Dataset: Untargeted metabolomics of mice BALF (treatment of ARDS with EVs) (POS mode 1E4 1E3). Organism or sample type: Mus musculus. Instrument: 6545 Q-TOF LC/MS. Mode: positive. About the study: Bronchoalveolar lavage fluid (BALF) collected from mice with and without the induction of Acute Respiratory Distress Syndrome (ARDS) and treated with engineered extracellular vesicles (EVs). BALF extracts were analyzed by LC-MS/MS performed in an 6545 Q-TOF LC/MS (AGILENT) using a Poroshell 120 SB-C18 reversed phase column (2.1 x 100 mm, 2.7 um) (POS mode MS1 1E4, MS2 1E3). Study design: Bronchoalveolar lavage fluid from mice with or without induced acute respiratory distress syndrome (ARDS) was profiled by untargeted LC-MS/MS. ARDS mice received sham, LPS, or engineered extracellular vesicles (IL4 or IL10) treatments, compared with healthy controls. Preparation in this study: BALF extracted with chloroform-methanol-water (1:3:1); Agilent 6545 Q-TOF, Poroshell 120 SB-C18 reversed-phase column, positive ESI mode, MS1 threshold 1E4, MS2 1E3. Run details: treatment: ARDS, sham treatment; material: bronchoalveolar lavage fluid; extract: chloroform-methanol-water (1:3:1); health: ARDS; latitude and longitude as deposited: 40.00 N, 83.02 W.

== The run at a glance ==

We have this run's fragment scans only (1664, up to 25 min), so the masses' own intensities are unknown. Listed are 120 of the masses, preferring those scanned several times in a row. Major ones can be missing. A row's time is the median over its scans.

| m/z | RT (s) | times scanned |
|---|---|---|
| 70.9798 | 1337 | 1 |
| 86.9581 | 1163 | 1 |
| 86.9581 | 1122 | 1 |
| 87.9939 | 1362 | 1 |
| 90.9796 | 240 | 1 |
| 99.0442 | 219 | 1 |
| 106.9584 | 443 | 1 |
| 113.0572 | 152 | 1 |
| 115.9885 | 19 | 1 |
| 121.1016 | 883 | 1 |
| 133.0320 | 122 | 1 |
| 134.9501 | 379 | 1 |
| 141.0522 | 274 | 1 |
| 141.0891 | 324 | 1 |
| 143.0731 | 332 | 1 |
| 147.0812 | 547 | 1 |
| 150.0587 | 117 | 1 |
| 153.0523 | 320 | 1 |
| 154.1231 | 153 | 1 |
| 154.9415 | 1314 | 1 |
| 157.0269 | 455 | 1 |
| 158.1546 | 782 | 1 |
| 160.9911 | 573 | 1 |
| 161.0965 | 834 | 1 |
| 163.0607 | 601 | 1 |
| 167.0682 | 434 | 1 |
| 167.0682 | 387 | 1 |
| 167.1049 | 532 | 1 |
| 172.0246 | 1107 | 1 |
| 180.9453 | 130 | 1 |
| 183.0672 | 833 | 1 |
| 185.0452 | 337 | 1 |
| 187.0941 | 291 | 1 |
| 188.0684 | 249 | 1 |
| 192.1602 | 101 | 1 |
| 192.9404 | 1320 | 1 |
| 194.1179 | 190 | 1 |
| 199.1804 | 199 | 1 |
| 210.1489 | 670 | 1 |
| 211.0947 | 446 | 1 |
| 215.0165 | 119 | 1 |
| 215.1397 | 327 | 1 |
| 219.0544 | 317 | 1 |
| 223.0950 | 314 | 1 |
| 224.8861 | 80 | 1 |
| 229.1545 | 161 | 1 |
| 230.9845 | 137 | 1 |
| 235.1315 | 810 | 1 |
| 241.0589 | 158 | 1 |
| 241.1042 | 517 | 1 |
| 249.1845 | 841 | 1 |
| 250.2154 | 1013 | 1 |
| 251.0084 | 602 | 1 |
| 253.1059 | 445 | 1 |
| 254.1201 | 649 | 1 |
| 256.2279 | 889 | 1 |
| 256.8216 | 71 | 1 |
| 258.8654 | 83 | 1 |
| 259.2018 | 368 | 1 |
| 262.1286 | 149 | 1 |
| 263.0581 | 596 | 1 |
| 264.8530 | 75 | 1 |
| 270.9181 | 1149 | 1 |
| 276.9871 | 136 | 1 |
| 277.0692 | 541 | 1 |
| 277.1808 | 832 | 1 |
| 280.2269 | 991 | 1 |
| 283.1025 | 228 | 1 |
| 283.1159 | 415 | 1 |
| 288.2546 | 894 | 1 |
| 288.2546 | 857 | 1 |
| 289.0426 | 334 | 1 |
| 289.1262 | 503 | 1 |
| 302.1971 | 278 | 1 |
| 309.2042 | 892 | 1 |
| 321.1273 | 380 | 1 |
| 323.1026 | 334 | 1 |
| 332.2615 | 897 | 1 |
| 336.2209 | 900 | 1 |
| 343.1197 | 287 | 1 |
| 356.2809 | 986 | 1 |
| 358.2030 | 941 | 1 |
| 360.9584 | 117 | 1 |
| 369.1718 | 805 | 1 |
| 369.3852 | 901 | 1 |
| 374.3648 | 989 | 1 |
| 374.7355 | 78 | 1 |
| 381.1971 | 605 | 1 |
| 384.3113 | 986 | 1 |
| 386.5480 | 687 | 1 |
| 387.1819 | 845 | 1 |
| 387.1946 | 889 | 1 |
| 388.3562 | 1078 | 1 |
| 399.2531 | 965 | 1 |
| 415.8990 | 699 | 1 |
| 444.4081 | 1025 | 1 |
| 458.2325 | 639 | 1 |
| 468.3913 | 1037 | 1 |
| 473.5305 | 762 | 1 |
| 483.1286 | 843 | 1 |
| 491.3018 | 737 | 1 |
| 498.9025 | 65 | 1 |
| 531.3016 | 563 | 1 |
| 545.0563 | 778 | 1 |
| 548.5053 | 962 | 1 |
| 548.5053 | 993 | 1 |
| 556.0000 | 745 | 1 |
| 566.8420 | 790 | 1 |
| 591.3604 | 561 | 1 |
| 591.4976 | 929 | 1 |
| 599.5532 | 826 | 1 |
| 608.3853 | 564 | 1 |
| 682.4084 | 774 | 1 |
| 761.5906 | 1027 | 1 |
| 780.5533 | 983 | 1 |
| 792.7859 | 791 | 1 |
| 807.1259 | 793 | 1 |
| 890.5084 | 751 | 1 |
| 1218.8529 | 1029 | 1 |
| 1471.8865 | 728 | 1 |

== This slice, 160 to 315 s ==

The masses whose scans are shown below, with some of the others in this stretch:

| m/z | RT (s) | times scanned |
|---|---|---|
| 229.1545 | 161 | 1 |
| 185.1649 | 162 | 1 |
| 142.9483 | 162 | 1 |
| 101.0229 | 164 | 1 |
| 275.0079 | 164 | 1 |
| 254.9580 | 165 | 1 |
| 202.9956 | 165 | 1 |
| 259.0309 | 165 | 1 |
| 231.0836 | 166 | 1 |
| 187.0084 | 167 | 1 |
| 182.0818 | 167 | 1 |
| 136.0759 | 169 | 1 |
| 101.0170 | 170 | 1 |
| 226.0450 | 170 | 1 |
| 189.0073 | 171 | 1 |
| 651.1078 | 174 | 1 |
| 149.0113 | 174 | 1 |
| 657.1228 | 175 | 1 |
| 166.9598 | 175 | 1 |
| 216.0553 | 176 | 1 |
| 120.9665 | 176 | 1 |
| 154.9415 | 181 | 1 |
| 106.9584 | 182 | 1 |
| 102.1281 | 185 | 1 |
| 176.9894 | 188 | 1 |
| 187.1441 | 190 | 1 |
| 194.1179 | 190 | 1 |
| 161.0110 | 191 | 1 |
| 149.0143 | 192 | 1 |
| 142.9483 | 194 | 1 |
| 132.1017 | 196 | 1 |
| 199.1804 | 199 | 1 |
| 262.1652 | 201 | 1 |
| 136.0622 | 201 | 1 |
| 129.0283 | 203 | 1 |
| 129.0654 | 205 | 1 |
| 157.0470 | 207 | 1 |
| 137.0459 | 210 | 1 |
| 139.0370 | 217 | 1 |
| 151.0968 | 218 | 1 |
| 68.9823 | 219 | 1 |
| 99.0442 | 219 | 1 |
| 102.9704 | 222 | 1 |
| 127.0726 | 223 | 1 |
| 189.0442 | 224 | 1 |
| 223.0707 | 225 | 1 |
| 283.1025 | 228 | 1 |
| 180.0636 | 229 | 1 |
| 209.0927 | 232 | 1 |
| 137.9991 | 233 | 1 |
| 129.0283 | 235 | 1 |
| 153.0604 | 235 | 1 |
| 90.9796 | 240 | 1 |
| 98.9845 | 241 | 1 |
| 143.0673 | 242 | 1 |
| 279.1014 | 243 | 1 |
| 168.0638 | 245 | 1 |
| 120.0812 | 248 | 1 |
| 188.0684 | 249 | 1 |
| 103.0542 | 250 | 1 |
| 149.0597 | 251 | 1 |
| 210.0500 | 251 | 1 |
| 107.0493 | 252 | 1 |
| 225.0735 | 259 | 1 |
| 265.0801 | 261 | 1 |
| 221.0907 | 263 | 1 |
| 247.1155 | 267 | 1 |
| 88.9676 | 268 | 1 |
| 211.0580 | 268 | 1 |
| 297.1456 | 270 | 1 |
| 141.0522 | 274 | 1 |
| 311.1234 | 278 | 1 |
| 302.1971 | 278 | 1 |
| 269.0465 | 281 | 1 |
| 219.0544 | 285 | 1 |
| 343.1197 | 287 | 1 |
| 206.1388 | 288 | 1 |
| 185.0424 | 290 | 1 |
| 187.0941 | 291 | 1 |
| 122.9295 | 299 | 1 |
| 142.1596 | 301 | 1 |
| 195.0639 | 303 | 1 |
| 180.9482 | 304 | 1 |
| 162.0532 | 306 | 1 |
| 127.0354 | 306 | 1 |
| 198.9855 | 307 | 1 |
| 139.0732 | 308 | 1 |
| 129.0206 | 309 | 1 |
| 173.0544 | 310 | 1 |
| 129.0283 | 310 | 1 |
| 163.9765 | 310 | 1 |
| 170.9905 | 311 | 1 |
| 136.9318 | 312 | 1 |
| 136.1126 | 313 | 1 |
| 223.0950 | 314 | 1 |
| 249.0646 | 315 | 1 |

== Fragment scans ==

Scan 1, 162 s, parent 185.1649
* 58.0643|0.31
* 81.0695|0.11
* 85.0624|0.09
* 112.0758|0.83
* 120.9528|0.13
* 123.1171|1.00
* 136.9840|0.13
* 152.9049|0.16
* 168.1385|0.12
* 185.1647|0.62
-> Composition C10H21N2O+; not identified further. Confidence 1.00.
Peak assignments: 185.1647 precursor; 168.1385 C10H18NO+; 123.1171 C9H15+; 112.0758 C6H10NO+; 81.0695 C6H9+; 58.0643 C3H8N+

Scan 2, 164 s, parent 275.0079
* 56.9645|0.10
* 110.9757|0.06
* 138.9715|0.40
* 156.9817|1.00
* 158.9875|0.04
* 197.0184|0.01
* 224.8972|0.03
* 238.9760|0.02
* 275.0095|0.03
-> Likely inorganic or metal-containing ion. Confidence 0.80.

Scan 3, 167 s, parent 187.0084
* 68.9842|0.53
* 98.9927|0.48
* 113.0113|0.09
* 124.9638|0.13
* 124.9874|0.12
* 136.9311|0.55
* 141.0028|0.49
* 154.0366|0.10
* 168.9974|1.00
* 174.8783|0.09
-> Losses from the precursor: H2O to 168.9974, CH2O2 to 141.0028.

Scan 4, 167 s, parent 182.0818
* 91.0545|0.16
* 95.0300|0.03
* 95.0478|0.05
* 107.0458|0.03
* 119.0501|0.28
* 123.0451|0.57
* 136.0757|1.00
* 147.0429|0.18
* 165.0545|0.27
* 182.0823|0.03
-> Composition C9H12NO3+; not identified further. Confidence 1.00. Class: Carboxylic acids and derivatives.
Peak assignments: 182.0823 precursor; 165.0545 C9H9O3+; 136.0757 C8H10NO+; 123.0451 C7H7O2+; 119.0501 C8H7O+; 91.0545 C7H7+

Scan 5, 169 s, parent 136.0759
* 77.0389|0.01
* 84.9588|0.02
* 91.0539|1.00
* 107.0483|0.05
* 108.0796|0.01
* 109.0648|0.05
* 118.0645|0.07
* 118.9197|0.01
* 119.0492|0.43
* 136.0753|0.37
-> Composition C8H10NO+; not identified further. Possibly formed in the source. Confidence 1.00.
Peak assignments: 136.0753 precursor; 119.0492 C8H7O+; 118.0645 C8H8N+; 109.0648 C7H9O+; 107.0483 C7H7O+; 91.0539 C7H7+

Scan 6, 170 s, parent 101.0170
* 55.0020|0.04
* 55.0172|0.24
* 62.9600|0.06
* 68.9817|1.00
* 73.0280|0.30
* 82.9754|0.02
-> Unknown.

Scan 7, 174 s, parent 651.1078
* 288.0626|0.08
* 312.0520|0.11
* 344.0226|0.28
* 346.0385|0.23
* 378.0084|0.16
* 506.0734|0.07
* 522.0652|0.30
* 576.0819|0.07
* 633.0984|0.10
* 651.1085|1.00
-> Losses from the precursor: H2O to 633.0984, C5H7NO3 to 522.0652.

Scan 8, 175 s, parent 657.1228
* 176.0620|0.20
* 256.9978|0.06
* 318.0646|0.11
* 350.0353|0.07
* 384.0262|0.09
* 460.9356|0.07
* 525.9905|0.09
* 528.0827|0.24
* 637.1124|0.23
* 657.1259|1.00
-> Losses from the precursor: C5H7NO3 to 528.0827.

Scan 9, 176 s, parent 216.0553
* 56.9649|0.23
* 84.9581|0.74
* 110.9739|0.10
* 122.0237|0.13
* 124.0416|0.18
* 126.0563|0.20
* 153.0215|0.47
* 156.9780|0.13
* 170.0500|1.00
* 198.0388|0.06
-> Probably not a sample metabolite as such: calcium adduct ion, CaC7H14NO4+. Confidence 0.52.

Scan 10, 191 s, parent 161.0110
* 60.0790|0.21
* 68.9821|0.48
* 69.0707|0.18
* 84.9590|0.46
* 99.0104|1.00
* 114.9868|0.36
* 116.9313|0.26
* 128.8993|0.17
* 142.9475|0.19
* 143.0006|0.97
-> Losses from the precursor: H2O to 143.0006.

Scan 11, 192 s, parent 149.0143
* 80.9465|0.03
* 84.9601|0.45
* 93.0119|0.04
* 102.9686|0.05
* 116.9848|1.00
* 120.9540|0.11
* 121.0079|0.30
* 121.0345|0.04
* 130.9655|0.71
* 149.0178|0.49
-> Likely inorganic or metal-containing ion. Confidence 0.80.

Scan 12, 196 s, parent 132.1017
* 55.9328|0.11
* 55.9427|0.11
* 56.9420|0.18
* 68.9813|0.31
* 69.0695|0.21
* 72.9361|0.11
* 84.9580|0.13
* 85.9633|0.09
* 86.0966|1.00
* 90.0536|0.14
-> C6H14NO2+; most likely C6H13NO2 as [M+H]+. No structure assigned. Confidence 0.92. Class: Carboxylic acids and derivatives.
Possible structures for C6H13NO2 [M+H]+ (probability): Leucine, CC(C)CC(N)C(=O)O, p=0.19; Isoleucine, CCC(C)C(N)C(=O)O, p=0.07; Norleucine, CCCCC(N)C(=O)O, p=0.04; none of these, p=0.70
Peak assignments: 86.0966 C5H12N+; 69.0695 C5H9+

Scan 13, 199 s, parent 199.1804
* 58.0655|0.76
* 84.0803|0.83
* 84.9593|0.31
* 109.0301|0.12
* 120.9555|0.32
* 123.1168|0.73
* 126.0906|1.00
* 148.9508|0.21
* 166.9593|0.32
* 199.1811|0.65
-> Tentatively N-(2,2,6,6-tetramethylpiperidin-4-yl)acetamide, CC(=O)NC1CC(C)(C)NC(C)(C)C1 (C11H22N2O, [M+H]+). Confidence 0.53.
Possible structures for C11H22N2O [M+H]+ (probability): N-(2,2,6,6-tetramethylpiperidin-4-yl)acetamide, CC(=O)NC1CC(C)(C)NC(C)(C)C1, p=0.53; none of these, p=0.47
Peak assignments: 199.1811 precursor; 126.0906 C7H12NO+; 123.1168 C9H15+; 84.0803 C5H10N+; 58.0655 C3H8N+

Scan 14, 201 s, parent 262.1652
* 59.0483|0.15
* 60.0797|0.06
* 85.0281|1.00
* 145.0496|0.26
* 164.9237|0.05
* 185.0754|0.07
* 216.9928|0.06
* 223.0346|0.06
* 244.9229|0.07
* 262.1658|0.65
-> Level 3: CAR 5:0;O | C12H23NO5 | [M+H]+.
Peak assignments: 262.1658 precursor; 145.0496 C6H9O4+; 85.0281 C4H5O2+; 59.0483 C3H7O+

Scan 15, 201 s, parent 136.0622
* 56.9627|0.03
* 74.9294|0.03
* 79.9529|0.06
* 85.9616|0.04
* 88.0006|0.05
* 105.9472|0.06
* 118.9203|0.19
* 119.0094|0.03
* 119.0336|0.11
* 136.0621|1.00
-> Composition C5H6N5+; not identified further.

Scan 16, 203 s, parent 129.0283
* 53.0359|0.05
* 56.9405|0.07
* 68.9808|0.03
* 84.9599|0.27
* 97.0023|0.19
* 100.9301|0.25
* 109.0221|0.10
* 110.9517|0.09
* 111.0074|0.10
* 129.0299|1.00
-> Likely inorganic or metal-containing ion. Confidence 0.80.

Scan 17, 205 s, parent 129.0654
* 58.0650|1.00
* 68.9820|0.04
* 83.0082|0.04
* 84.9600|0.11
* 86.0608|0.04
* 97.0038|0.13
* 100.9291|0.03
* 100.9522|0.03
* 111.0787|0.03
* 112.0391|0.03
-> C5H9N2O2+; most likely C5H8N2O2 as [M+H]+. No structure assigned. Confidence 0.78.
Possible structures for C5H8N2O2 [M+H]+ (probability): 5,5-Dimethylhydantoin, CC1(C)NC(=O)NC1=O, p=0.23; 4-ethyl-5-hydroxy-1,3-dihydroimidazol-2-one, CCc1[nH]c(=O)[nH]c1O, p=0.07; none of these, p=0.70
Peak assignments: 58.0650 C3H8N+

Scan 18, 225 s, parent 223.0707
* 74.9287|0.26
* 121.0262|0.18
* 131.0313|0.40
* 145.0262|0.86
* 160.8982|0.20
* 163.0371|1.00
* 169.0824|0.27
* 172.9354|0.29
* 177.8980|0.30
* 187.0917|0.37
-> No confident match or formula.

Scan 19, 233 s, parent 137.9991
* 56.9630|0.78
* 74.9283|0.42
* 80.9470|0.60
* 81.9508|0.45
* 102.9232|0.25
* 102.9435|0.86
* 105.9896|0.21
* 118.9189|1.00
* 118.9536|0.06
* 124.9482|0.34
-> Tentative composition C4H5NNaOS+. This ion alone may not settle the call. Some main peaks are unassigned, so the spectrum may be mixed.

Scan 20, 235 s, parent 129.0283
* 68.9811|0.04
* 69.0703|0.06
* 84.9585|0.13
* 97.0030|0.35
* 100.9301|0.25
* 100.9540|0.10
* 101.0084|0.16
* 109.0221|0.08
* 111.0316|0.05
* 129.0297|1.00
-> Likely inorganic or metal-containing ion. This scan alone may not settle the call. Confidence 0.76.

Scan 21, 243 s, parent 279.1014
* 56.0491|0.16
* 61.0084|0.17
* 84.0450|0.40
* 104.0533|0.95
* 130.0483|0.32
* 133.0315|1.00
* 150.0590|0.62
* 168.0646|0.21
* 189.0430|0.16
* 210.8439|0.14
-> Formula C10H18N2O5S, ion [M+H]+. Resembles gamma-Glutamylmethionine (CSCCC(NC(=O)CCC(N)C(=O)O)C(=O)O) but not peak for peak; possibly an isomer. Compound class: Organic acids and derivatives / Carboxylic acids and derivatives.
Peak assignments: 168.0646 C8H10NO3+; 150.0590 C5H12NO2S+; 133.0315 C5H9O2S+; 104.0533 C4H10NS+; 84.0450 C4H6NO+; 56.0491 C3H6N+

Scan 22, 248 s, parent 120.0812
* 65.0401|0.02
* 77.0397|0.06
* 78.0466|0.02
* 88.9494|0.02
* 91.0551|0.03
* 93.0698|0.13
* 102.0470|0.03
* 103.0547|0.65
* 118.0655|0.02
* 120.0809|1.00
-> Composition C8H10N+; not identified further. Confidence 1.00.
Peak assignments: 120.0809 precursor; 103.0547 C8H7+; 93.0698 C7H9+; 91.0551 C7H7+; 77.0397 C6H5+

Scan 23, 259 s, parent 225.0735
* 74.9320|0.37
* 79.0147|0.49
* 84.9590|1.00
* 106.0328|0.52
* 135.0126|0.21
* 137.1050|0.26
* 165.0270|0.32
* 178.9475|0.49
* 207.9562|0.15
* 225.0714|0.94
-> Losses from the precursor: C6H10O4 to 79.0147.

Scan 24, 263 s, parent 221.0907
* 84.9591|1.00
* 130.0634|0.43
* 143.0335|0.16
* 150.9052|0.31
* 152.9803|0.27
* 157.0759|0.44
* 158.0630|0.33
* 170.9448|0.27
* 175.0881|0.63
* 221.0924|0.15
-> Tentative composition C9H14N2NaO3+. This ion alone may not settle the call. Some main peaks are unassigned, so the spectrum may be mixed.

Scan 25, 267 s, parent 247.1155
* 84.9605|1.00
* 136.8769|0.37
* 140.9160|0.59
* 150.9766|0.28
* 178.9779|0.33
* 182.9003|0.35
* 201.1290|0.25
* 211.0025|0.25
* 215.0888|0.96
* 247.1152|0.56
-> Losses from the precursor: CH4O to 215.0888.

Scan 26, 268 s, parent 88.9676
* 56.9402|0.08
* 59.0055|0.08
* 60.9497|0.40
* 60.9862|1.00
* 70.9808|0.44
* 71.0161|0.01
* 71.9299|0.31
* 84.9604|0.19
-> Likely inorganic or metal-containing ion. Confidence 0.80.

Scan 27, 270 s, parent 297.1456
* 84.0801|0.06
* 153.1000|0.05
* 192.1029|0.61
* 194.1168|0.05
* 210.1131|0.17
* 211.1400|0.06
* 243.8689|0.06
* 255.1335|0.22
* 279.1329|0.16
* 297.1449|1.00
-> C14H21N2O5+; most likely C14H20N2O5 as [M+H]+. No structure assigned. Confidence 0.82. Class: Carboxylic acids and derivatives.
Possible structures for C14H20N2O5 [M+H]+ (probability): CC(=O)NC(CCCCn1cc(O)c(=O)cc1C)C(=O)O (in silico), p=0.10; CC(=O)NC(CCCCn1ccc(=O)c(O)c1C)C(=O)O (in silico), p=0.05; CC(=O)NC(CCCCNCC(=O)c1ccco1)C(=O)O (in silico), p=0.03; none of these, p=0.82
Peak assignments: 297.1449 precursor; 279.1329 C14H19N2O4+; 255.1335 C12H19N2O4+; 210.1131 C11H16NO3+; 194.1168 C11H16NO2+; 192.1029 C11H14NO2+; 84.0801 C5H10N+

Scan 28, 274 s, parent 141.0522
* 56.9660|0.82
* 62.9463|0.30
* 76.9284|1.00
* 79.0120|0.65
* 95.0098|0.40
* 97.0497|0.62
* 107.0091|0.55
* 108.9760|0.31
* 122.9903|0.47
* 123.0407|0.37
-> Losses from the precursor: H2O to 123.0407, C2H6O to 95.0098.

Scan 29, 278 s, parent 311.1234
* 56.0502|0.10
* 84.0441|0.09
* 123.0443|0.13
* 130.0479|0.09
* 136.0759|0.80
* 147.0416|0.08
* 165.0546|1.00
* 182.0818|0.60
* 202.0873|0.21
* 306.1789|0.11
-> Level 3: C14H18N2O6 | [M+H]+ | Glutamyltyrosine or isomer | NC(CCC(O)=NC(Cc1ccc(O)cc1)C(=O)O)C(=O)O. Class: Organic acids and derivatives > Carboxylic acids and derivatives.
Peak assignments: 202.0873 C12H12NO2+; 182.0818 C9H12NO3+; 165.0546 C9H9O3+; 136.0759 C8H10NO+; 123.0443 C7H7O2+; 84.0441 C4H6NO+

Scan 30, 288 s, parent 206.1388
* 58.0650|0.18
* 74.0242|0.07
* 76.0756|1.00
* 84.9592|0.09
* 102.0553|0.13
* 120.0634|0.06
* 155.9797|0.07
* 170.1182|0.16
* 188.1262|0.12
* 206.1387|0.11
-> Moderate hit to Dexpanthenol, CC(C)(CO)C(O)C(=O)NCCCO; C9H19NO4 as [M+H]+. The formula is firmer than the structure.
Peak assignments: 206.1387 precursor; 170.1182 C9H16NO2+; 102.0553 C4H8NO2+; 76.0756 C3H10NO+; 74.0242 C2H4NO2+; 58.0650 C3H8N+

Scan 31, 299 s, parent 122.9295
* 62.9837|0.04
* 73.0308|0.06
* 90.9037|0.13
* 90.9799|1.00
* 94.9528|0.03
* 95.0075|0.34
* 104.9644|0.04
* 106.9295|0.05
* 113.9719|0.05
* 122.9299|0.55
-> Likely inorganic or metal-containing ion. Confidence 0.80.

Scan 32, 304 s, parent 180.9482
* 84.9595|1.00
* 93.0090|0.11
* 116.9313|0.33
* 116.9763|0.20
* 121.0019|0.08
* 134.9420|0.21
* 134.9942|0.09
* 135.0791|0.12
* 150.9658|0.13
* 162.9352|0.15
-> Likely inorganic or metal-containing ion. Confidence 0.80.

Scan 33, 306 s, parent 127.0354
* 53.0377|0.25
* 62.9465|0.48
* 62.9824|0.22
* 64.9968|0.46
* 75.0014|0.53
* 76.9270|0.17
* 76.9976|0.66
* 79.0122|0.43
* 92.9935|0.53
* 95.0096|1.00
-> Probably not a sample metabolite as such: magnesium adduct ion, MgC3H7N2O2+. Confidence 0.71.

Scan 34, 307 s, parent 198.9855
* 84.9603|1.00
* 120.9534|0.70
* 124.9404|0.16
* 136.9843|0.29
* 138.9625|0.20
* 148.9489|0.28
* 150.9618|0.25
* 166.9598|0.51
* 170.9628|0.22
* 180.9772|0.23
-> Likely inorganic or metal-containing ion. This scan alone may not settle the call. Confidence 0.78.

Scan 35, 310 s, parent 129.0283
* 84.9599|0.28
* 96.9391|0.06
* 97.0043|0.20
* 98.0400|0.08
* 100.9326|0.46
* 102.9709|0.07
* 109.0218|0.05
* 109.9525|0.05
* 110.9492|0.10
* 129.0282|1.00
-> Likely inorganic or metal-containing ion. This scan alone may not settle the call. Confidence 0.73.

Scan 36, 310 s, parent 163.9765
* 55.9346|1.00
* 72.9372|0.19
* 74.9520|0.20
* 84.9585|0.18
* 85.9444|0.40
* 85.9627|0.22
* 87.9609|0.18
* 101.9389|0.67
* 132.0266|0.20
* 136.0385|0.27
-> Likely inorganic or metal-containing ion. Confidence 0.80.

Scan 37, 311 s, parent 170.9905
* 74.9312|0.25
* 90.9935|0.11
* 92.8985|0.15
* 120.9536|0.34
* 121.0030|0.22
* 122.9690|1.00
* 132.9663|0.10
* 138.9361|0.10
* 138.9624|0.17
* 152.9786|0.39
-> Likely inorganic or metal-containing ion. Confidence 0.80.

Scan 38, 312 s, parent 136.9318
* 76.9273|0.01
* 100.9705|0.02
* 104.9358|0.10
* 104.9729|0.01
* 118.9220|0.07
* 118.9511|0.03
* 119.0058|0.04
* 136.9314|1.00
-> Likely inorganic or metal-containing ion. Confidence 0.80.

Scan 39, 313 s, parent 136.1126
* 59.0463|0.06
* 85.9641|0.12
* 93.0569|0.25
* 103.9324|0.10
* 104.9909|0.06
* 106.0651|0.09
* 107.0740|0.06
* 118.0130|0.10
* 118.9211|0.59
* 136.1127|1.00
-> Tentative composition C9H14N+.

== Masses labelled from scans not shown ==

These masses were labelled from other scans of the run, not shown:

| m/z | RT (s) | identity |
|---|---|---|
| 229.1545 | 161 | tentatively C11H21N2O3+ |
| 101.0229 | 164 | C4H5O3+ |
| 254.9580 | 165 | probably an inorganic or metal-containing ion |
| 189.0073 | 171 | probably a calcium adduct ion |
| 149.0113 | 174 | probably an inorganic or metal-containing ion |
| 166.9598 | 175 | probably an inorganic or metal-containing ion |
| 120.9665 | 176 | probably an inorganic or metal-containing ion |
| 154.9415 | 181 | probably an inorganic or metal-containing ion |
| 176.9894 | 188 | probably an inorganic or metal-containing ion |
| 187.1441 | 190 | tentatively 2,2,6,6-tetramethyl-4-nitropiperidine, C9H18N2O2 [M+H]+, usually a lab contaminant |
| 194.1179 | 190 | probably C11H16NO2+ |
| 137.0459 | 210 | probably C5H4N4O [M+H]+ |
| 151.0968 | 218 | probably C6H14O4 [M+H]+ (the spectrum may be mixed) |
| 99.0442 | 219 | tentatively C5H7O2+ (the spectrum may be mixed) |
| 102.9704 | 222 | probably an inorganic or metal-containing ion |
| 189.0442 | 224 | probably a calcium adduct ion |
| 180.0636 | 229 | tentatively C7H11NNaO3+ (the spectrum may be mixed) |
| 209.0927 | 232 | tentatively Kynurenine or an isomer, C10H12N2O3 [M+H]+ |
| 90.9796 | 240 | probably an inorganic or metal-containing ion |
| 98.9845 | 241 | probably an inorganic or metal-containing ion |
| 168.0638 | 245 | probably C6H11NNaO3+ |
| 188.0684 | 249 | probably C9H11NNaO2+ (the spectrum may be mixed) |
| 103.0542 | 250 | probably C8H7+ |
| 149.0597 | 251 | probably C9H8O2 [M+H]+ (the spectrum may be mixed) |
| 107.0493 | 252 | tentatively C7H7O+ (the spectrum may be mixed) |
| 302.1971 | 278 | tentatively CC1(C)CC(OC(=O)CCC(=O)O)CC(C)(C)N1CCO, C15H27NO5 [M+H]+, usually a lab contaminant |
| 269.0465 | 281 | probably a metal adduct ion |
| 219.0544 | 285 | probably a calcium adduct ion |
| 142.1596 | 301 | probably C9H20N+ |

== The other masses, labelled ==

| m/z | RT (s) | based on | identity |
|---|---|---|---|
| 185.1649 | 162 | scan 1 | C10H21N2O+ |
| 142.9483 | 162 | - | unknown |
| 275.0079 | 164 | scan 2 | probably an inorganic or metal-containing ion |
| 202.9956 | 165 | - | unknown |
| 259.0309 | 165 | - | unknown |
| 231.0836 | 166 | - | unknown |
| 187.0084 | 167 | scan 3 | unknown |
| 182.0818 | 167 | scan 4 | C9H12NO3+ |
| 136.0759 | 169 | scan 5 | C8H10NO+ |
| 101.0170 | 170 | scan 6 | unknown |
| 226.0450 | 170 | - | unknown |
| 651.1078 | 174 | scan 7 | unknown |
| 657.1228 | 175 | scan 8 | unknown |
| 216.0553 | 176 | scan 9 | probably a calcium adduct ion |
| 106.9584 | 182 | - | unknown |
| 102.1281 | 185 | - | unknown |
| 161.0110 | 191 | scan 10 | unknown |
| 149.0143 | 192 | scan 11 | probably an inorganic or metal-containing ion |
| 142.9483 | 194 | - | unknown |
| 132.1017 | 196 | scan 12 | probably C6H13NO2 [M+H]+ |
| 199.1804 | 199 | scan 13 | tentatively N-(2,2,6,6-tetramethylpiperidin-4-yl)acetamide, C11H22N2O [M+H]+, usually a lab contaminant |
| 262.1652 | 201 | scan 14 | CAR 5:0;O, C12H23NO5 [M+H]+ |
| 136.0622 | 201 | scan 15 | probably C5H6N5+ |
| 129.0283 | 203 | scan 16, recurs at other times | probably an inorganic or metal-containing ion (perhaps background, or a peak's tail) |
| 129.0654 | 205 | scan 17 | probably C5H8N2O2 [M+H]+ |
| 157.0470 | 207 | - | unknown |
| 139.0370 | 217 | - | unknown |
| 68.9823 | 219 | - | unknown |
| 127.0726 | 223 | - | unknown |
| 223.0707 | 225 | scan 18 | unknown |
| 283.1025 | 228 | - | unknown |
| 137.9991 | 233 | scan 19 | tentatively C4H5NNaOS+ (the spectrum may be mixed) |
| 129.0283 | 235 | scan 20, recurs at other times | probably an inorganic or metal-containing ion (perhaps background, or a peak's tail) |
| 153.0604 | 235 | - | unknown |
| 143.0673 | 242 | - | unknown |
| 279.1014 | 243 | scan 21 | tentatively gamma-Glutamylmethionine or an isomer, C10H18N2O5S [M+H]+ |
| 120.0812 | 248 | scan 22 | C8H10N+ |
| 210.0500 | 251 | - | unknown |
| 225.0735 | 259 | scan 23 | unknown |
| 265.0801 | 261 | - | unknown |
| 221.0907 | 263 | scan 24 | tentatively C9H14N2NaO3+ (the spectrum may be mixed) |
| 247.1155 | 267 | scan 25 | unknown |
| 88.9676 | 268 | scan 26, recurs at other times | probably an inorganic or metal-containing ion (perhaps background, or a peak's tail) |
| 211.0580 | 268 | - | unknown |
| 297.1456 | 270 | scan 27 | probably C14H20N2O5 [M+H]+ |
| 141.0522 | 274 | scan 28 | unknown |
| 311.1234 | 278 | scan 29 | tentatively Glutamyltyrosine or an isomer, C14H18N2O6 [M+H]+ |
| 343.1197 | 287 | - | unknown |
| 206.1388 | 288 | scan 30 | tentatively Dexpanthenol or an isomer, C9H19NO4 [M+H]+ |
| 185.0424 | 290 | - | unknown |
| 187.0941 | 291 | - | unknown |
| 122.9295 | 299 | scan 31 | probably an inorganic or metal-containing ion |
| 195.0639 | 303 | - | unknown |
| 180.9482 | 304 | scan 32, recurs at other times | probably an inorganic or metal-containing ion (perhaps background, or a peak's tail) |
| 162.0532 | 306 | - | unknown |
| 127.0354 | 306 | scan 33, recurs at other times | probably a magnesium adduct ion (perhaps background, or a peak's tail) |
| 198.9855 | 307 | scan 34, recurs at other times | probably an inorganic or metal-containing ion (perhaps background, or a peak's tail) |
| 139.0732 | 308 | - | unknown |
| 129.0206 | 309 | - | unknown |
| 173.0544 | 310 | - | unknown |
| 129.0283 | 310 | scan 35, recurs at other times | probably an inorganic or metal-containing ion (perhaps background, or a peak's tail) |
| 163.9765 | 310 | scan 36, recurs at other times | probably an inorganic or metal-containing ion (perhaps background, or a peak's tail) |
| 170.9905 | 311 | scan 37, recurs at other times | probably an inorganic or metal-containing ion (perhaps background, or a peak's tail) |
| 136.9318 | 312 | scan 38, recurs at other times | probably an inorganic or metal-containing ion (perhaps background, or a peak's tail) |
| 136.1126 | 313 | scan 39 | tentatively C9H14N+ |
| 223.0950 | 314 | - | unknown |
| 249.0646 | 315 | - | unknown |